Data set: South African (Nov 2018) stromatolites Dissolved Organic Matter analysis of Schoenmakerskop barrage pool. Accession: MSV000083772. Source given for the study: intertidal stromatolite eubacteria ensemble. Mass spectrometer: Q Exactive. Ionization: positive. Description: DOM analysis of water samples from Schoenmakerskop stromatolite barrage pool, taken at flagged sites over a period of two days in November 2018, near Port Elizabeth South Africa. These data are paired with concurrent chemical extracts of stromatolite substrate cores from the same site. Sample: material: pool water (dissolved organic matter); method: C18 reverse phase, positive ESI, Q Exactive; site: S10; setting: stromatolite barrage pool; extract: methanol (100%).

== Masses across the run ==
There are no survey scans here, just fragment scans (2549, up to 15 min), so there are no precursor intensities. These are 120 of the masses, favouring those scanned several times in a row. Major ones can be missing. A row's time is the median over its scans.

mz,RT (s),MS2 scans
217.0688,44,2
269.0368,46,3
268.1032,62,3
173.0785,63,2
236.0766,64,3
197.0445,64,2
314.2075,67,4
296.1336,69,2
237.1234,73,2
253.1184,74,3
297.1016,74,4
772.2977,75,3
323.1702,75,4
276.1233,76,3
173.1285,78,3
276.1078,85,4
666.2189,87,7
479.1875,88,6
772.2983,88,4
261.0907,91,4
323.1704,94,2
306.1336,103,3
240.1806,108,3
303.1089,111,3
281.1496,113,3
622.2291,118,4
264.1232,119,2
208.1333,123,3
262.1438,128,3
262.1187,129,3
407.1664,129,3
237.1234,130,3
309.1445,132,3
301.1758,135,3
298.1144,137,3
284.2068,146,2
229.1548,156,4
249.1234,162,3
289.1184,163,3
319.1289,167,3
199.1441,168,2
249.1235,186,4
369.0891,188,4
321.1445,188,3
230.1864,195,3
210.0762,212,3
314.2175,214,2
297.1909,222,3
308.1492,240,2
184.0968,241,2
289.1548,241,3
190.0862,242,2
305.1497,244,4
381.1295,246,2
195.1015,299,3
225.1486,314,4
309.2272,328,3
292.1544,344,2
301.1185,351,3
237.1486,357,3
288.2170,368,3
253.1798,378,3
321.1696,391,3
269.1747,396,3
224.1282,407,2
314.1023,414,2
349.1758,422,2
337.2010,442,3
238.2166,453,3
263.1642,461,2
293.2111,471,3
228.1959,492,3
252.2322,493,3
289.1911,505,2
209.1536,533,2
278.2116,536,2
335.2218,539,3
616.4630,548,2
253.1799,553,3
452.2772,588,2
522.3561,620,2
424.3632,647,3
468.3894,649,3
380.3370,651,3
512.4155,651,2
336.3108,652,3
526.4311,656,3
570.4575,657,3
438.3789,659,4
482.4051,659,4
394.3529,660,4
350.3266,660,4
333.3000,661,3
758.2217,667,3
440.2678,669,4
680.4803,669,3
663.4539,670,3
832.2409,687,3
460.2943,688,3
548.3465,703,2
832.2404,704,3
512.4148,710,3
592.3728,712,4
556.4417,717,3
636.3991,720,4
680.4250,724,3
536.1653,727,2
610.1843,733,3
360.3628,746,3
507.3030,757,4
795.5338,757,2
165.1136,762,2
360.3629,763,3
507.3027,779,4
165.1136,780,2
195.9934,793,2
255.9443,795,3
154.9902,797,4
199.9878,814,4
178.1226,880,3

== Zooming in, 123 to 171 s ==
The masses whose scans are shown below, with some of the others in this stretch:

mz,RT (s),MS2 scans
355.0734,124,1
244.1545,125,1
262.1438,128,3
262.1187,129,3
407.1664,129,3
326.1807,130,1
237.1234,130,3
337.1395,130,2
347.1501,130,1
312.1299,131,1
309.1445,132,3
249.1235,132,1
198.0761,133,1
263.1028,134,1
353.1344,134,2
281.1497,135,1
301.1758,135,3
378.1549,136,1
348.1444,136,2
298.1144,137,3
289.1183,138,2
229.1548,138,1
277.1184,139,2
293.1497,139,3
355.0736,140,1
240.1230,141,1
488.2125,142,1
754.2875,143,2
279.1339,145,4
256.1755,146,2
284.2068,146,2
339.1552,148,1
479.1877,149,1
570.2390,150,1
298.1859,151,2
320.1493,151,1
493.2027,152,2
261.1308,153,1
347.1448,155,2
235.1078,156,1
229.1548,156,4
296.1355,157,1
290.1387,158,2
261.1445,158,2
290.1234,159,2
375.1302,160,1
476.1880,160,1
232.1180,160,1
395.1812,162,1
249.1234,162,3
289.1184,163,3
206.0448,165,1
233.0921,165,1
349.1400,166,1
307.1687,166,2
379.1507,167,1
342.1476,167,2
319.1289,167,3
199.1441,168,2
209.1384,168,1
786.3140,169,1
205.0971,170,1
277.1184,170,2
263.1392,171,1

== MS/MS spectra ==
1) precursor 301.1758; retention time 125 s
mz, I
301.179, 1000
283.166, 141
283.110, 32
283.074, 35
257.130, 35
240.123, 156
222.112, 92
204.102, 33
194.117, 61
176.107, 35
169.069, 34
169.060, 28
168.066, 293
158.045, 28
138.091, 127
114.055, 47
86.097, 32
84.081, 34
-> Low-mass fragments fit 168.066 C8H10NO3+, 158.045 C6H8NO4+, 138.091 C8H12NO+, 114.055 C5H8NO2+, 86.097 C5H12N+, 84.081 C5H10N+. Formula: undetermined. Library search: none.

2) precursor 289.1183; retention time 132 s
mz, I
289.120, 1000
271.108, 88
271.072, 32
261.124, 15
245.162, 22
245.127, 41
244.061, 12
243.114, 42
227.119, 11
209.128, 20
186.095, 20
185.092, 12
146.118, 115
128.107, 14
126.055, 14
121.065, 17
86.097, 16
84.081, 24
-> C15H17N2O4+; most likely C15H16N2O4 as [M+H]+. No structure assigned.

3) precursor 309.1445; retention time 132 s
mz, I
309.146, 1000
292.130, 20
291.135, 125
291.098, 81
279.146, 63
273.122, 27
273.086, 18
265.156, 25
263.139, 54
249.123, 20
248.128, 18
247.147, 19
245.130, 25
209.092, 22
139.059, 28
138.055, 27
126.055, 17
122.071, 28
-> Neutral losses: H2O to 291.135, CH2O2 to 263.139, C2H4O2 to 249.123. Low-mass fragments fit 138.055 C7H8NO2+, 126.055 C6H8NO2+, 122.071 C6H8N3+. Formula: undetermined. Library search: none.

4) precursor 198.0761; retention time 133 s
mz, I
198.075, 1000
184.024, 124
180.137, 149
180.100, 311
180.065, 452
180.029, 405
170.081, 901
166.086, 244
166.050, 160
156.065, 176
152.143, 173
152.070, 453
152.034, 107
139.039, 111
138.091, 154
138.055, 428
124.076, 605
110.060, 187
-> Ion formula C9H12NO4+; adduct and structure open. Estimated probability 1.00.
Peaks: 110.060: C6H8NO+ (loss of C3H4O3) | 124.076: C7H10NO+ (loss of C2H2O3) | 138.055: C7H8NO2+ (loss of C2H4O2) | 139.039: C7H7O3+ (loss of C2H5NO) | 152.034: C7H6NO3+ (loss of C2H6O) | 152.070: C8H10NO2+ (loss of CH2O2) | 156.065: C7H10NO3+ (loss of C2H2O) | 166.050: C8H8NO3+ (loss of CH4O) | 170.081: C8H12NO3+ (loss of CO) | 180.065: C9H10NO3+ (loss of H2O) | 198.075: C9H12NO4+ (precursor)

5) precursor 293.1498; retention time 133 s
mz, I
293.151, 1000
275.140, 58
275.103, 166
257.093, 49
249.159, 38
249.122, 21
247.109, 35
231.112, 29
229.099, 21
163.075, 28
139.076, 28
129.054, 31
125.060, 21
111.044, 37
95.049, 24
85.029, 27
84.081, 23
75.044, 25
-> Tentative composition C15H21N2O4+. Estimated probability 0.61.
Peaks: 75.044: C3H7O2+ | 84.081: C5H10N+ | 85.029: C4H5O2+ | 95.049: C6H7O+ | 111.044: C6H7O2+ | 125.060: C7H9O2+ | 129.054: C6H9O3+ | 139.076: C8H11O2+ | 163.075: C10H11O2+ | 231.112: C13H15N2O2+ (loss of C2H6O2) | 247.109: C13H15N2O3+ (loss of C2H6O) | 249.159: C14H21N2O2+ (loss of CO2) | 275.140: C15H19N2O3+ (loss of H2O) | 293.151: C15H21N2O4+ (precursor)

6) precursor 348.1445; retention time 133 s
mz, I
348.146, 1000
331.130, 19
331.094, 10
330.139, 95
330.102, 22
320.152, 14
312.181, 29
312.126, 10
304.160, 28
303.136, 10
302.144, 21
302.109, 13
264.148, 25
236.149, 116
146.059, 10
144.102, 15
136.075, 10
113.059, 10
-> Low-mass fragments fit 144.102 C7H14NO2+, 136.075 C8H10NO+, 113.059 C6H9O2+. Formula: undetermined. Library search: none.

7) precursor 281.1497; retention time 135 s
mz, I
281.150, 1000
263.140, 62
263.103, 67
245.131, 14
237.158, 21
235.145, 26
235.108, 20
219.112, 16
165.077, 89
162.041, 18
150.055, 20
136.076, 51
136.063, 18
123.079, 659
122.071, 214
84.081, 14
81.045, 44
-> Tentative composition C14H21N2O4+. This scan alone may not settle the call.

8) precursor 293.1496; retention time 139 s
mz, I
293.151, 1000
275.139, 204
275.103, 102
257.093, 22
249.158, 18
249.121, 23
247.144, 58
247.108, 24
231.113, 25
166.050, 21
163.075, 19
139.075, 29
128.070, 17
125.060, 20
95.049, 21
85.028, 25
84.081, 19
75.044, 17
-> C15H21N2O4+; most likely C15H20N2O4 as [M+H]+. No structure assigned. Estimated probability 0.72.
Peaks: 75.044: C3H7O2+ | 84.081: C5H10N+ | 85.028: C4H5O2+ | 95.049: C6H7O+ | 125.060: C7H9O2+ | 128.070: C6H10NO2+ | 139.075: C8H11O2+ | 163.075: C10H11O2+ | 166.050: C8H8NO3+ | 231.113: C13H15N2O2+ (loss of C2H6O2) | 247.108: C13H15N2O3+ (loss of C2H6O) | 247.144: C14H19N2O2+ (loss of CH2O2) | 275.139: C15H19N2O3+ (loss of H2O) | 293.151: C15H21N2O4+ (precursor)
Ranked candidates for C15H20N2O4 [M+H]+: COc1cc2c(cc1OC)C(=O)N1CC(C)CC1C(O)N2, p=0.07 | COc1cc2c(cc1OC)N(C)C(O)C1CCCN1C2=O, p=0.06 | not listed, p=0.87

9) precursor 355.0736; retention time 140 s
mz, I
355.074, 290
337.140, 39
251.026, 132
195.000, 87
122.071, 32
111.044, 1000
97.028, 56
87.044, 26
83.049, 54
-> Low-mass fragments fit 111.044 C6H7O2+, 97.028 C5H5O2+, 83.049 C5H7O+. Formula candidates: C19H16O5P+ 0.29. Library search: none.

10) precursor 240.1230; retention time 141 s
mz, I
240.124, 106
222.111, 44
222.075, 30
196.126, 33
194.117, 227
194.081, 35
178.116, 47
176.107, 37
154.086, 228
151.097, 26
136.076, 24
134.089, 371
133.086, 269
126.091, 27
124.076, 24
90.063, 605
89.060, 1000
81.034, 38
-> C12H18NO4+; most likely C12H17NO4 as [M+H]+. No structure assigned. Estimated probability 0.93.
Peaks: 89.060: C4H9O2+ | 133.086: C6H13O3+ | 154.086: C8H12NO2+ (loss of C4H6O2) | 194.117: C11H16NO2+ (loss of CH2O2) | 240.124: C12H18NO4+ (precursor)

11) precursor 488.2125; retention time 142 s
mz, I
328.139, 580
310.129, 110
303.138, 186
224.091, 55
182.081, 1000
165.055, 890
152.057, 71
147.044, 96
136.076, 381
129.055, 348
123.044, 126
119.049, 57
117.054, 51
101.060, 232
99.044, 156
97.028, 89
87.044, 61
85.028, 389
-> Ion formula C22H34NO11+; adduct and structure open. Estimated probability 0.99.
Peaks: 85.028: C4H5O2+ | 87.044: C4H7O2+ | 97.028: C5H5O2+ | 99.044: C5H7O2+ | 101.060: C5H9O2+ | 117.054: C5H9O3+ | 119.049: C8H7O+ | 123.044: C7H7O2+ | 129.055: C6H9O3+ | 136.076: C8H10NO+ | 147.044: C9H7O2+ | 165.055: C9H9O3+ | 182.081: C9H12NO3+ | 224.091: C11H14NO4+ | 310.129: C15H20NO6+ | 328.139: C15H22NO7+

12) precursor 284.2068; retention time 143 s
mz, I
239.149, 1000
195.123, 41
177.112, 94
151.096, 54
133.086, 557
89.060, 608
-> Tentatively 3,6,9,12,15-Pentaoxaheptadecan-1-ol, CCOCCOCCOCCOCCOCCO (C12H26O6, [M+NH4]+). Estimated probability 0.55.
Peaks: 89.060: C4H9O2+ | 133.086: C6H13O3+ | 151.096: C6H15O4+ | 195.123: C8H19O5+ (loss of C4H11NO) | 239.149: C10H23O6+ (loss of C2H7N)
Ranked candidates for C12H26O6 [M+NH4]+: 3,6,9,12,15-Pentaoxaheptadecan-1-ol, CCOCCOCCOCCOCCOCCO, p=0.55 | not listed, p=0.45

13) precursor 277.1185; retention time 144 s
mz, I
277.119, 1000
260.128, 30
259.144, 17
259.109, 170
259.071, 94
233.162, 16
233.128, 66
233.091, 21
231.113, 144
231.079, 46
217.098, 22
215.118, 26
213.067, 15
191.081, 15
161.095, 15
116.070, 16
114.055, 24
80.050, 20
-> Ion formula C14H17N2O4+; adduct and structure open. This scan alone may not settle the call.

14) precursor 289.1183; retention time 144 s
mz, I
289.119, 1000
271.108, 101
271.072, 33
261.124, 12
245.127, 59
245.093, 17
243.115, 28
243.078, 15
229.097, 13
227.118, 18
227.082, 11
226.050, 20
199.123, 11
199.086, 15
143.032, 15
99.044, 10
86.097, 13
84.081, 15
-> C15H17N2O4+; most likely C15H16N2O4 as [M+H]+. No structure assigned. Estimated probability 0.72.
Peaks: 84.081: C5H10N+ | 86.097: C5H12N+ | 99.044: C5H7O2+ | 199.086: C12H11N2O+ (loss of C3H6O3) | 199.123: C13H15N2+ (loss of C2H2O4) | 226.050: C13H8NO3+ | 227.082: C13H11N2O2+ (loss of C2H6O2) | 227.118: C14H15N2O+ (loss of CH2O3) | 229.097: C13H13N2O2+ (loss of C2H4O2) | 261.124: C14H17N2O3+ (loss of CO) | 271.108: C15H15N2O3+ (loss of H2O) | 289.119: C15H17N2O4+ (precursor)
Ranked candidates for C15H16N2O4 [M+H]+: Apaziquone, Cn1c(C=CCO)c(CO)c2c1C(=O)C=C(N1CC1)C2=O, p=0.27 | CC1=NC(=Cc2[nH]c(C)c(C(=O)O)c2C)C(C)=C1C(=O)O, p=0.04 | not listed, p=0.69

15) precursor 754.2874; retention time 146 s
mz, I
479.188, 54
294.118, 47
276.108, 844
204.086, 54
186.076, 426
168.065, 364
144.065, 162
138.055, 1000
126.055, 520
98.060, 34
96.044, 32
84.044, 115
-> Tentatively CC(=O)NC1C(OC2C(CO)OC(O)C(NC(C)=O)C2OC(C)C(=O)O)OC(CO)C(OC2OC(CO)C(O)C(OC(C)C(=O)O)C2NC(C)=O)C1O or a related isomer (C30H49N3O20, [M+H-H2O]+). Estimated probability 0.52. Class: Organooxygen compounds.
Peaks: 84.044: C4H6NO+ | 126.055: C6H8NO2+ | 138.055: C7H8NO2+ | 144.065: C6H10NO3+ | 168.065: C8H10NO3+ | 186.076: C8H12NO4+ | 204.086: C8H14NO5+ | 276.108: C11H18NO7+ | 294.118: C11H20NO8+ | 479.188: C19H31N2O12+
Ranked candidates for C30H49N3O20 [M+H-H2O]+: CC(=O)NC1C(OC2C(CO)OC(O)C(NC(C)=O)C2OC(C)C(=O)O)OC(CO)C(OC2OC(CO)C(O)C(OC(C)C(=O)O)C2NC(C)=O)C1O, p=0.23 | not listed, p=0.77

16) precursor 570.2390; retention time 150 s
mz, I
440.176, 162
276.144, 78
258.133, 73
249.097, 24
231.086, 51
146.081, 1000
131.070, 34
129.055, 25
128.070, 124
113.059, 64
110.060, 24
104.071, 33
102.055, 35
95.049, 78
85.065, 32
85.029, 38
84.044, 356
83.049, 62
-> Tentative composition C23H40NO15+. Estimated probability 0.82.
Peaks: 83.049: C5H7O+ | 84.044: C4H6NO+ | 95.049: C6H7O+ | 113.059: C6H9O2+ | 128.070: C6H10NO2+ | 146.081: C6H12NO3+ | 231.086: C10H15O6+ | 258.133: C12H20NO5+ | 276.144: C12H22NO6+ | 440.176: C17H30NO12+

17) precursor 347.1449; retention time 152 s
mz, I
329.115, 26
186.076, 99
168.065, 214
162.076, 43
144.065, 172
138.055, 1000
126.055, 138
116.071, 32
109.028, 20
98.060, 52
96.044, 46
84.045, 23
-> Tentatively (NAM)-A, CC(=O)NC1C(O)OC(CO)C(O)C1OC(C)C(=O)NC(C)C(=O)O (C14H24N2O9, [M+H-H2O]+). Estimated probability 0.51.
Peaks: 96.044: C5H6NO+ | 98.060: C5H8NO+ | 126.055: C6H8NO2+ | 138.055: C7H8NO2+ | 144.065: C6H10NO3+ | 162.076: C6H12NO4+ | 168.065: C8H10NO3+ | 186.076: C8H12NO4+
Ranked candidates for C14H24N2O9 [M+H-H2O]+: (NAM)-A, CC(=O)NC1C(O)OC(CO)C(O)C1OC(C)C(=O)NC(C)C(=O)O, p=0.51 | not listed, p=0.49

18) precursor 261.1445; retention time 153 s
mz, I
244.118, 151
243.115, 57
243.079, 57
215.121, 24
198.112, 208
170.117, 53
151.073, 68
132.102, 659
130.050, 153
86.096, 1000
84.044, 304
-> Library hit: gamma-Glutamylleucine; C11H20N2O5; [M+H]+; OC(=O)C(N)CCC(=O)NC(CC(C)C)C(=O)O. Isomers are not excluded.
Peaks: 84.044: C4H6NO+ | 86.096: C5H12N+ | 130.050: C5H8NO3+ | 132.102: C6H14NO2+ | 170.117: C9H16NO2+ (loss of C2H5NO3) | 198.112: C10H16NO3+ (loss of CH5NO2) | 244.118: C11H18NO5+ (loss of NH3)

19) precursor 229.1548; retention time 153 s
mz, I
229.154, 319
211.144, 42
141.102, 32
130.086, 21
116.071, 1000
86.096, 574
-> Tentatively H-Ile-Pro-OH, CCC(C)C(N)C(=O)N1CCCC1C(=O)O or a related isomer (C11H20N2O3, [M+H]+). Estimated probability 0.51.
Peaks: 86.096: C5H12N+ | 116.071: C5H10NO2+ | 211.144: C11H19N2O2+ (loss of H2O) | 229.154: C11H21N2O3+ (precursor)
Ranked candidates for C11H20N2O3 [M+H]+: H-Ile-Pro-OH, CCC(C)C(N)C(=O)N1CCCC1C(=O)O, p=0.18 | Leucylproline, CC(C)CC(N)C(=O)N1CCCC1C(=O)O, p=0.14 | not listed, p=0.68

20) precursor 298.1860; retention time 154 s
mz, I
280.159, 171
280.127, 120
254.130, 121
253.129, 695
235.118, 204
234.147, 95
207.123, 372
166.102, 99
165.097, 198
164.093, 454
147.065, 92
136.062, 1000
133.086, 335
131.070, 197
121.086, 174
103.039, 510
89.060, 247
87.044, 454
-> C12H28NO7+; most likely C12H24O7 as [M+NH4]+. No structure assigned. This scan alone may not settle the call. Estimated probability 0.74.
Peaks: 87.044: C4H7O2+ | 89.060: C4H9O2+ | 103.039: C4H7O3+ | 131.070: C6H11O3+ | 133.086: C6H13O3+ | 147.065: C6H11O4+ | 207.123: C9H19O5+ (loss of C3H9NO2) | 235.118: C10H19O6+ | 253.129: C10H21O7+ (loss of C2H7N)
Ranked candidates for C12H24O7 [M+NH4]+: CCOC(=O)COCCOCCOCCOCCO, p=0.21 | not listed, p=0.79

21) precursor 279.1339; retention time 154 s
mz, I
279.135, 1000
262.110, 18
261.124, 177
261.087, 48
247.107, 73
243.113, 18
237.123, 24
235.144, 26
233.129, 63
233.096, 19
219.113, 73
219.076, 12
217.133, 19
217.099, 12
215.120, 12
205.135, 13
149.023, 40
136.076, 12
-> C14H19N2O4+; most likely C14H18N2O4 as [M+H]+. No structure assigned. Estimated probability 0.74.
Peaks: 136.076: C8H10NO+ | 149.023: C8H5O3+ | 217.133: C13H17N2O+ (loss of CH2O3) | 219.076: C11H11N2O3+ (loss of C3H8O) | 219.113: C12H15N2O2+ (loss of C2H4O2) | 233.129: C13H17N2O2+ (loss of CH2O2) | 235.144: C13H19N2O2+ (loss of CO2) | 237.123: C12H17N2O3+ (loss of C2H2O) | 243.113: C14H15N2O2+ (loss of 2 H2O) | 247.107: C13H15N2O3+ (loss of CH4O) | 261.124: C14H17N2O3+ (loss of H2O) | 279.135: C14H19N2O4+ (precursor)

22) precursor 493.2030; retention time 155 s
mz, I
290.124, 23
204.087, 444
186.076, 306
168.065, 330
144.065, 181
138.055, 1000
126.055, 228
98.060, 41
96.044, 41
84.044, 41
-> Ion formula C20H33N2O12+; adduct and structure open. Estimated probability 1.00. Class: Organooxygen compounds.
Peaks: 84.044: C4H6NO+ | 96.044: C5H6NO+ | 98.060: C5H8NO+ | 126.055: C6H8NO2+ | 138.055: C7H8NO2+ | 144.065: C6H10NO3+ | 168.065: C8H10NO3+ | 186.076: C8H12NO4+ | 204.087: C8H14NO5+

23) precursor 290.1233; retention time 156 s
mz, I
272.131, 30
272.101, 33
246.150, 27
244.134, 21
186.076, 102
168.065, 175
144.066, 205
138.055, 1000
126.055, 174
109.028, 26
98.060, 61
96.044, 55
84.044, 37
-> Ion formula C12H20NO7+; adduct and structure open. Estimated probability 1.00.
Peaks: 96.044: C5H6NO+ | 98.060: C5H8NO+ | 126.055: C6H8NO2+ | 138.055: C7H8NO2+ | 144.066: C6H10NO3+ | 168.065: C8H10NO3+ | 186.076: C8H12NO4+
Ranked candidates for C12H19NO7 [M+H]+: C=C(C)C(=O)OC1OC(CO)C(O)C(O)C1NC(C)=O, p=0.13 | CC(=O)N(C(=O)C1CC1)C1C(O)OC(CO)C(O)C1O (in silico), p=0.04 | C=C(C)C(=O)OCC1OC(O)C(NC(C)=O)C(O)C1O, p=0.03 | not listed, p=0.80

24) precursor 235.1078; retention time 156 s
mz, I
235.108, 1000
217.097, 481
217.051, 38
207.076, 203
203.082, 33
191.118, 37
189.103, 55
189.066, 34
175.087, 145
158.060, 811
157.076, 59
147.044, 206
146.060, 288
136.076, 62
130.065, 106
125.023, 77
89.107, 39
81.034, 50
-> C12H15N2O3+; most likely C12H14N2O3 as [M+H]+. No structure assigned. Estimated probability 0.78.
Peaks: 81.034: C5H5O+ | 125.023: C6H5O3+ | 130.065: C9H8N+ | 136.076: C8H10NO+ (loss of C4H5NO2) | 146.060: C9H8NO+ (loss of C3H7NO2) | 147.044: C9H7O2+ (loss of C3H8N2O) | 157.076: C10H9N2+ (loss of C2H6O3) | 158.060: C10H8NO+ (loss of C2H7NO2) | 175.087: C10H11N2O+ (loss of C2H4O2) | 189.066: C10H9N2O2+ (loss of C2H6O) | 189.103: C11H13N2O+ (loss of CH2O2) | 191.118: C11H15N2O+ (loss of CO2) | 203.082: C11H11N2O2+ (loss of CH4O) | 207.076: C10H11N2O3+ (loss of C2H4) | 217.097: C12H13N2O2+ (loss of H2O) | 235.108: C12H15N2O3+ (precursor)

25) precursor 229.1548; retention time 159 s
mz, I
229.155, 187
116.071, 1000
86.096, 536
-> Tentatively H-Ile-Pro-OH, CCC(C)C(N)C(=O)N1CCCC1C(=O)O or a related isomer (C11H20N2O3, [M+H]+). Estimated probability 0.51. Class: Carboxylic acids and derivatives.
Peaks: 86.096: C5H12N+ | 116.071: C5H10NO2+ | 229.155: C11H21N2O3+ (precursor)
Ranked candidates for C11H20N2O3 [M+H]+: H-Ile-Pro-OH, CCC(C)C(N)C(=O)N1CCCC1C(=O)O, p=0.18 | Leucylproline, CC(C)CC(N)C(=O)N1CCCC1C(=O)O, p=0.14 | not listed, p=0.68

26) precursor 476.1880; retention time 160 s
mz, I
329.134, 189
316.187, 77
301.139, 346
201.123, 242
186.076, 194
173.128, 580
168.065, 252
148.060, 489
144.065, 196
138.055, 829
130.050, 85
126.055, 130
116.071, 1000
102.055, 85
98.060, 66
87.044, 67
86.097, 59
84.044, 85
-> [M+H]+ of C19H29N3O11. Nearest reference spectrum (anNAM)-Ae, CC(=O)NC1C2OCC(O2)C(O)C1OC(C)C(=O)NC(C)C(=O)NC(CCC(=O)O)C(=O)O; the fit is partial, so an isomer is as likely.
Peaks: 98.060: C5H8NO+ | 102.055: C4H8NO2+ | 116.071: C5H10NO2+ | 126.055: C6H8NO2+ | 130.050: C5H8NO3+ | 138.055: C7H8NO2+ | 144.065: C6H10NO3+ | 148.060: C5H10NO4+ | 168.065: C8H10NO3+ | 186.076: C8H12NO4+ | 301.139: C13H21N2O6+ | 329.134: C14H21N2O7+

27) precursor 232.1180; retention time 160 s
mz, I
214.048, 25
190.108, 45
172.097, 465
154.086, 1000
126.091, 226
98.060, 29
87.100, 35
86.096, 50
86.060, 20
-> C10H18NO5+; most likely C10H17NO5 as [M+H]+. No structure assigned. Estimated probability 0.90. Class: Carboxylic acids and derivatives.
Peaks: 86.096: C5H12N+ | 126.091: C7H12NO+ | 154.086: C8H12NO2+ (loss of C2H6O3) | 172.097: C8H14NO3+ (loss of C2H4O2) | 190.108: C8H16NO4+ (loss of C2H2O)

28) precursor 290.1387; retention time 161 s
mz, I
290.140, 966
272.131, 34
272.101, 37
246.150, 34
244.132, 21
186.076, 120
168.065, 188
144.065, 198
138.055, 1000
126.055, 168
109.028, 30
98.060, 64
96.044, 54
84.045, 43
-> Ion formula C16H20NO4+; adduct and structure open. Estimated probability 0.97.
Peaks: 84.045: C4H6NO+ | 96.044: C5H6NO+ | 98.060: C5H8NO+ | 126.055: C6H8NO2+ | 138.055: C7H8NO2+ | 144.065: C6H10NO3+ | 168.065: C8H10NO3+ | 186.076: C8H12NO4+ | 290.140: C16H20NO4+ (precursor)

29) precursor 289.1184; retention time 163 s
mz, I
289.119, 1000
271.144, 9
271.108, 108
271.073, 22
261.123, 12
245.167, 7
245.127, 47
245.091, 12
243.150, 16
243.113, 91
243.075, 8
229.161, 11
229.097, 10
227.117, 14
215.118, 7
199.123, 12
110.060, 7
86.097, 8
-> C15H17N2O4+; most likely C15H16N2O4 as [M+H]+. No structure assigned. Estimated probability 0.74.
Peaks: 86.097: C5H12N+ | 110.060: C6H8NO+ | 199.123: C13H15N2+ (loss of C2H2O4) | 215.118: C13H15N2O+ (loss of C2H2O3) | 227.117: C14H15N2O+ (loss of CH2O3) | 229.097: C13H13N2O2+ (loss of C2H4O2) | 243.113: C14H15N2O2+ (loss of CH2O2) | 261.123: C14H17N2O3+ (loss of CO) | 271.108: C15H15N2O3+ (loss of H2O) | 289.119: C15H17N2O4+ (precursor)
Ranked candidates for C15H16N2O4 [M+H]+: Apaziquone, Cn1c(C=CCO)c(CO)c2c1C(=O)C=C(N1CC1)C2=O, p=0.27 | CC1=NC(=Cc2[nH]c(C)c(C(=O)O)c2C)C(C)=C1C(=O)O, p=0.04 | not listed, p=0.69

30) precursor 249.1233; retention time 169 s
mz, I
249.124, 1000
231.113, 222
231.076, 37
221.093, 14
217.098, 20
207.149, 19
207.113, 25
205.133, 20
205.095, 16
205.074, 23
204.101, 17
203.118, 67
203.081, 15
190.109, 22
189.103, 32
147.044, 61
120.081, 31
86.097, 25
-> Ion formula C13H17N2O3+; adduct and structure open. Estimated probability 1.00.
Peaks: 86.097: C5H12N+ | 120.081: C8H10N+ | 147.044: C9H7O2+ | 189.103: C11H13N2O+ (loss of C2H4O2) | 203.081: C11H11N2O2+ (loss of C2H6O) | 203.118: C12H15N2O+ (loss of CH2O2) | 205.074: C11H11NO3+• | 205.133: C12H17N2O+ (loss of CO2) | 207.113: C11H15N2O2+ (loss of C2H2O) | 217.098: C12H13N2O2+ (loss of CH4O) | 231.113: C13H15N2O2+ (loss of H2O) | 249.124: C13H17N2O3+ (precursor)

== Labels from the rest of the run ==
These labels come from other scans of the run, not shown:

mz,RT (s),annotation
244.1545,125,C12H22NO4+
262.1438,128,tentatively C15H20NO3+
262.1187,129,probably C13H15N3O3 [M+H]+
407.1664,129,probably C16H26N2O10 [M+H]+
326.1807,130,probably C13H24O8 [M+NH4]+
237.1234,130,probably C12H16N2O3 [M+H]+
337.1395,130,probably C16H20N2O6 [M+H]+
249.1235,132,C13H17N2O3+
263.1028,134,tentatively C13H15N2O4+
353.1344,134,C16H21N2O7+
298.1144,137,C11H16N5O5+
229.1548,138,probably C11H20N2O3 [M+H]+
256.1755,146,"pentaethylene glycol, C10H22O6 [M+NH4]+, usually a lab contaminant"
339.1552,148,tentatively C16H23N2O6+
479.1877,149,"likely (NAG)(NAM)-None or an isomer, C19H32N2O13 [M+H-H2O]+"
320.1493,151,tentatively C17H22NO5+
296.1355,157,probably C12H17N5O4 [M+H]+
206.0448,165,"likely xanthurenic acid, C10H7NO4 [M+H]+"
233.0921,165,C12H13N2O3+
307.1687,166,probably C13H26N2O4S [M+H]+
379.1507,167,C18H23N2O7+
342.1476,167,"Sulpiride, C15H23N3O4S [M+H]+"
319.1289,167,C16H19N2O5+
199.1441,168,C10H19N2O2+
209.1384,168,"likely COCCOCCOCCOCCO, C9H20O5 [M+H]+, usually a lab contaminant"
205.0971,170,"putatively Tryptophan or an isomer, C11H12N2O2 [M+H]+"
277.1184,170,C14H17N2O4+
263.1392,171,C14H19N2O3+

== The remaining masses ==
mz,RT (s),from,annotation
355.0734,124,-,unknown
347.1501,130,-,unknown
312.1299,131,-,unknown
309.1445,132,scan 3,unknown
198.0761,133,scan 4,C9H12NO4+
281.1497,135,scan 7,tentatively C14H21N2O4+
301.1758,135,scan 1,unknown
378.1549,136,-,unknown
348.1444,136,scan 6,unknown
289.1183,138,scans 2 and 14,probably C15H16N2O4 [M+H]+
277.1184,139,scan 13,probably C14H17N2O4+
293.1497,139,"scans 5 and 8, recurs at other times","probably C15H20N2O4 [M+H]+ (perhaps background, or a peak's tail)"
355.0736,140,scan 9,unknown
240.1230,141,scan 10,probably C12H17NO4 [M+H]+
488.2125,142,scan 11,C22H34NO11+
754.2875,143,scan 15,"tentatively CC(=O)NC1C(OC2C(CO)OC(O)C(NC(C)=O)C2OC(C)C(=O)O)OC(CO)C(OC2OC(CO)C(O)C(OC(C)C(=O)O)C2NC(C)=O)C1O or an isomer, C30H49N3O20 [M+H-H2O]+"
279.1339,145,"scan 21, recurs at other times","probably C14H18N2O4 [M+H]+ (perhaps background, or a peak's tail)"
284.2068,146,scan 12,"tentatively 3,6,9,12,15-Pentaoxaheptadecan-1-ol, C12H26O6 [M+NH4]+, usually a lab contaminant"
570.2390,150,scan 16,tentatively C23H40NO15+
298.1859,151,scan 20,probably C12H24O7 [M+NH4]+
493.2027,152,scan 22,C20H33N2O12+
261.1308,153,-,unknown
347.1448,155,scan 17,"tentatively (NAM)-A, C14H24N2O9 [M+H-H2O]+"
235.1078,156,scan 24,probably C12H14N2O3 [M+H]+
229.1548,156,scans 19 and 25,"tentatively H-Ile-Pro-OH or an isomer, C11H20N2O3 [M+H]+"
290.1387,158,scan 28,C16H20NO4+
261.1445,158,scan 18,"putatively gamma-Glutamylleucine or an isomer, C11H20N2O5 [M+H]+"
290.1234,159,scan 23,C12H20NO7+
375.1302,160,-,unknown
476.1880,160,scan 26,"tentatively (anNAM)-Ae or an isomer, C19H29N3O11 [M+H]+"
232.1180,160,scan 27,probably C10H17NO5 [M+H]+
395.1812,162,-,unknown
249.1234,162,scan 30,C13H17N2O3+
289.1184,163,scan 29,probably C15H16N2O4 [M+H]+
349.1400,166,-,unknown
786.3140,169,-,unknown